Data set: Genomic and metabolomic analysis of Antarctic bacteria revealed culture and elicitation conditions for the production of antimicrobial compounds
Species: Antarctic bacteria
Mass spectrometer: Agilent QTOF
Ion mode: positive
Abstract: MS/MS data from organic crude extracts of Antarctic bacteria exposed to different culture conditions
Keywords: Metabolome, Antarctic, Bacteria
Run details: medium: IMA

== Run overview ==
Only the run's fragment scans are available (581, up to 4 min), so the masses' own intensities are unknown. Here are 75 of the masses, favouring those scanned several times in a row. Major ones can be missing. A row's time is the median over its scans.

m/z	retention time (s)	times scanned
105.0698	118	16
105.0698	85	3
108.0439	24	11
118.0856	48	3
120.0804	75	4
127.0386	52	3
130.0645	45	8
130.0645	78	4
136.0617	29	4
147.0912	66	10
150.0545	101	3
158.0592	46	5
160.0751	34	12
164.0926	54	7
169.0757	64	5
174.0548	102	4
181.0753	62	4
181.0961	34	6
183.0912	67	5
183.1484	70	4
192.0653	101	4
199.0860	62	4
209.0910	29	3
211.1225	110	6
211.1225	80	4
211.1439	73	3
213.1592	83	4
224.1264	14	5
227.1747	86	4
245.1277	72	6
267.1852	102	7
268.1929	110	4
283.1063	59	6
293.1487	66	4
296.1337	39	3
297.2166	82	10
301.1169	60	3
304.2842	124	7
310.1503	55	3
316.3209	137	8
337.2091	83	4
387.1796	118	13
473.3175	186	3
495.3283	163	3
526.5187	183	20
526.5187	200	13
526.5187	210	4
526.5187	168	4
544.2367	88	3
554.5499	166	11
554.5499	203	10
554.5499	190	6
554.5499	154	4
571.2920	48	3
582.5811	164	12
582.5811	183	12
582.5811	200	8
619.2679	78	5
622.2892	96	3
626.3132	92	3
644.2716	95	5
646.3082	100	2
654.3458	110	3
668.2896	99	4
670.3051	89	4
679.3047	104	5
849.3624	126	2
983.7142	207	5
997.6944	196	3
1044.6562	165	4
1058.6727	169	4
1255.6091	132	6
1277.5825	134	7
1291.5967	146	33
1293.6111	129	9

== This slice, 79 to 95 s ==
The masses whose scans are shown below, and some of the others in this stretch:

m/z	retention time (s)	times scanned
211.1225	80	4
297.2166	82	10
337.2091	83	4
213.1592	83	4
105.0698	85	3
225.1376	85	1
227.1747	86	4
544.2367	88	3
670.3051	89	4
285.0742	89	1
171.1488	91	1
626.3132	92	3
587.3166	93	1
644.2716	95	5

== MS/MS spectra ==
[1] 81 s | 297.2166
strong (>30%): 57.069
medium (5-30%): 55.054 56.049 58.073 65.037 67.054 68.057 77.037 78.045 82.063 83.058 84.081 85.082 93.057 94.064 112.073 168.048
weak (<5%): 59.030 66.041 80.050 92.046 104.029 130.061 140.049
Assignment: Formula candidates: C16H29N2O3+, score 0.49. By mass alone: 84.081 C5H10N+, 57.069 C4H9+, 56.049 C3H6N+, 55.054 C4H7+.

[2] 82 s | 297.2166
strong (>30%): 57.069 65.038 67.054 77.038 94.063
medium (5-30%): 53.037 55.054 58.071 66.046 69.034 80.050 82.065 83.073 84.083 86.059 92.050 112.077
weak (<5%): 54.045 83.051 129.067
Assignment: Formula candidates: C16H29N2O3+, score 0.54. The first would be C16H28N2O3 as [M+H]+. If C16H29N2O3+: assigned ions: 94.063 C6H8N+, 92.050 C6H6N+, 86.059 C4H8NO+, 82.065 C5H8N+, 80.050 C5H6N+, 77.038 C6H5+, 69.034 C4H5O+, 67.054 C5H7+, 65.038 C5H5+, 57.069 C4H9+, 55.054 C4H7+, 53.037 C4H5+.

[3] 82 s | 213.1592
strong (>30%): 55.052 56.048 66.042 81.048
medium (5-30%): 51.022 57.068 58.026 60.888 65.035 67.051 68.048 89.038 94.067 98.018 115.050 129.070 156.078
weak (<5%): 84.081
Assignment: Ion formula probably C11H21N2O2+. A better scan would help confirm this.

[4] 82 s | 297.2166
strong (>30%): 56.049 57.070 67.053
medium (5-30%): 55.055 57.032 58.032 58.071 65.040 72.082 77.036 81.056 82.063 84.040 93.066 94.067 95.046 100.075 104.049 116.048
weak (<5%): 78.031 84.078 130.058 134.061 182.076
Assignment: Formula candidates: C16H29N2O3+, score 0.49. By mass alone: 57.070 C4H9+, 56.049 C3H6N+, 55.055 C4H7+.

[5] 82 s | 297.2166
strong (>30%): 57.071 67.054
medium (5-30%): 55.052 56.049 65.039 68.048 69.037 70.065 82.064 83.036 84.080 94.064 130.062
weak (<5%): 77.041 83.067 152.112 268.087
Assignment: Formula candidates: C16H29N2O3+, score 0.83. The first would be C16H28N2O3 as [M+H]+. If C16H29N2O3+: fragments: 94.064 C6H8N+, 84.080 C5H10N+, 82.064 C5H8N+, 70.065 C4H8N+, 68.048 C4H6N+, 67.054 C5H7+, 65.039 C5H5+, 57.071 C4H9+, 56.049 C3H6N+.

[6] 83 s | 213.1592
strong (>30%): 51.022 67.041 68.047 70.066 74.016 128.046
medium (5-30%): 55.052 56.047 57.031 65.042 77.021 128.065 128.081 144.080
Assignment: C11H21N2O2+; most likely C11H20N2O2 as [M+H]+. No structure assigned. Estimated probability 0.72.
Peak assignments: 70.066 C4H8N+ (loss of C7H13NO2) | 55.052 C4H7+ (loss of C7H14N2O2) | 51.022 C4H3+ (loss of C7H18N2O2)
Possible structures for C11H20N2O2 [M+H]+ (probability): 0.10 C=CC=NCC(CO)(CO)CNCC=C | 0.04 CC(C)(C)OC(=O)N1CC2CC1(CN)C2 | 0.86 not listed

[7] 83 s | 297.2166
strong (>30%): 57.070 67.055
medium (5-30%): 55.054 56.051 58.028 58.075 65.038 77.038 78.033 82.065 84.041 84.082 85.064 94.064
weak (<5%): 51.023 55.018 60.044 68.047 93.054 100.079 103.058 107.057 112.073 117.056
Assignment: Formula candidates: C16H29N2O3+, score 0.57. The first would be C16H28N2O3 as [M+H]+. If C16H29N2O3+: fragments: 94.064 C6H8N+, 93.054 C3H9O3+, 85.064 C5H9O+, 82.065 C5H8N+, 78.033 C5H4N+, 77.038 C6H5+, 67.055 C5H7+, 65.038 C5H5+, 58.028 C2H4NO+, 57.070 C4H9+, 56.051 C3H6N+, 55.054 C4H7+, 55.018 C3H3O+.

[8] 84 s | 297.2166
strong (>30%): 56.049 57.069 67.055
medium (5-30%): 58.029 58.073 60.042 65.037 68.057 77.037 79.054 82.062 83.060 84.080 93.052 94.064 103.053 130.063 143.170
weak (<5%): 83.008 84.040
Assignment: Ion formula probably C16H29N2O3+. This ion alone may not settle the call. Estimated probability 0.56.
Peak assignments: 130.063 C9H8N+ | 103.053 C8H7+ | 94.064 C6H8N+ | 84.080 C5H10N+ | 83.060 C4H7N2+ | 79.054 C6H7+ | 77.037 C6H5+ | 67.055 C5H7+ | 65.037 C5H5+ | 58.029 C2H4NO+ | 57.069 C4H9+ | 56.049 C3H6N+

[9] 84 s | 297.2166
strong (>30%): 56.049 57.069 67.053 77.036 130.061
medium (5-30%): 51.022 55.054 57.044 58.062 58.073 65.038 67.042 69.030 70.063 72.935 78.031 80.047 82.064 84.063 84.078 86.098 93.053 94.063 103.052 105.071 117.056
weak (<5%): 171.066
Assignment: Ion formula probably C16H29N2O3+. This ion alone may not settle the call. Estimated probability 0.62.
Peak assignments: 105.071 C8H9+ (loss of C8H20N2O3) | 94.063 C6H8N+ | 93.053 C3H9O3+ | 82.064 C5H8N+ | 67.053 C5H7+ | 65.038 C5H5+ | 57.069 C4H9+ | 57.044 C2H5N2+ | 56.049 C3H6N+ | 55.054 C4H7+ | 51.022 C4H3+

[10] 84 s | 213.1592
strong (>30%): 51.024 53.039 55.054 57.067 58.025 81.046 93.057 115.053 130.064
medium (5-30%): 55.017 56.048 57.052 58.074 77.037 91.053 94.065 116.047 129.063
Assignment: Ion formula probably C11H21N2O2+. A better scan would help confirm this. Estimated probability 0.79.
Peak assignments: 115.053 C9H7+ | 94.065 C6H8N+ (loss of C5H13NO2) | 91.053 C7H7+ | 77.037 C6H5+ | 56.048 C3H6N+ (loss of C8H15NO2) | 55.054 C4H7+ (loss of C7H14N2O2) | 55.017 C3H3O+ (loss of C8H18N2O) | 53.039 C4H5+ (loss of C7H16N2O2) | 51.024 C4H3+ (loss of C7H18N2O2)

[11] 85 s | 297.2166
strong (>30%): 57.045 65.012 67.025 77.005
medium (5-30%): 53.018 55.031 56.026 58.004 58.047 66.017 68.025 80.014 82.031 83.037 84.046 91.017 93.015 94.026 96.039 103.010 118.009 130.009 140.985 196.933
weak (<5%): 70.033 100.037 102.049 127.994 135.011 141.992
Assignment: Ion formula probably C16H29N2O3+. This ion alone may not settle the call. Estimated probability 0.64.
Peak assignments: 84.046 C4H6NO+ | 80.014 C4H2NO+ | 57.045 C2H5N2+

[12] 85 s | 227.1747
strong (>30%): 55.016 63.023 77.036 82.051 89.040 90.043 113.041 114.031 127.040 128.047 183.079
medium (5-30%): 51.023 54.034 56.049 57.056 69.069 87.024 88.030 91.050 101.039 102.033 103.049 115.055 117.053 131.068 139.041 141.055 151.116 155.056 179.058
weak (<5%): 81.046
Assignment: Ion formula probably C12H23N2O2+. A better scan would help confirm this. Estimated probability 0.71.
Peak assignments: 115.055 C9H7+ | 103.049 C3H7N2O2+ (loss of C9H16) | 102.033 C7H4N+ | 101.039 C8H5+ | 91.050 C2H7N2O2+ (loss of C10H16) | 89.040 C7H5+ | 81.046 C4H5N2+ (loss of C8H18O2) | 69.069 C5H9+ (loss of C7H14N2O2) | 63.023 C5H3+ | 56.049 C3H6N+ (loss of C9H17NO2) | 55.016 C3H3O+ (loss of C9H20N2O) | 54.034 C3H4N+ (loss of C9H19NO2) | 51.023 C4H3+ (loss of C8H20N2O2)
Possible structures for C12H22N2O2 [M+H]+ (probability): 0.10 1-N,2-N-bis(prop-2-enoxy)cyclohexane-1,2-diamine, C=CCONC1CCCCC1NOCC=C | 0.08 CC(=NOCC(O)CNC(C)(C)C)C1C=C1 (in silico) | 0.82 not listed

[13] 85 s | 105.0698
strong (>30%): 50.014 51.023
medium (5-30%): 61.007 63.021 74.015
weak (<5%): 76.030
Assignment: Ion formula C8H9+; adduct and structure open. Estimated probability 1.00.
Peak assignments: 63.021 C5H3+ (loss of C3H6) | 51.023 C4H3+ (loss of C4H6)

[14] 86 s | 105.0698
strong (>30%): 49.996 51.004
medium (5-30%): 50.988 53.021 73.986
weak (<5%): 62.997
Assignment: Ion formula C8H9+; adduct and structure open. A better scan would help confirm this. Some main peaks are unassigned, so the spectrum may be mixed.

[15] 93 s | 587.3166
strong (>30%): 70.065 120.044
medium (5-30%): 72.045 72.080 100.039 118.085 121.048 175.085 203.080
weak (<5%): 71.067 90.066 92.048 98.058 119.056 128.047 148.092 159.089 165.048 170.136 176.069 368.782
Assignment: By mass alone: 118.085 C5H12NO2+, 72.080 C4H10N+, 72.045 C3H6NO+, 70.065 C4H8N+.

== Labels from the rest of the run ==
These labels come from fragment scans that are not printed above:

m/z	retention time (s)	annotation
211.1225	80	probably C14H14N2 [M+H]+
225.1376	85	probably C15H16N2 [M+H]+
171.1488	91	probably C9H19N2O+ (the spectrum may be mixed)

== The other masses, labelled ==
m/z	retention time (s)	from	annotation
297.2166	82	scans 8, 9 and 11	tentatively C16H29N2O3+
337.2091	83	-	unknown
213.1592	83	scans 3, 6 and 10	probably C11H20N2O2 [M+H]+
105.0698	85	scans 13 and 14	C8H9+
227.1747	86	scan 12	tentatively C12H23N2O2+
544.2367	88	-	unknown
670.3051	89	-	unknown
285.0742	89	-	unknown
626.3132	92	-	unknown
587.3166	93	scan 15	unknown
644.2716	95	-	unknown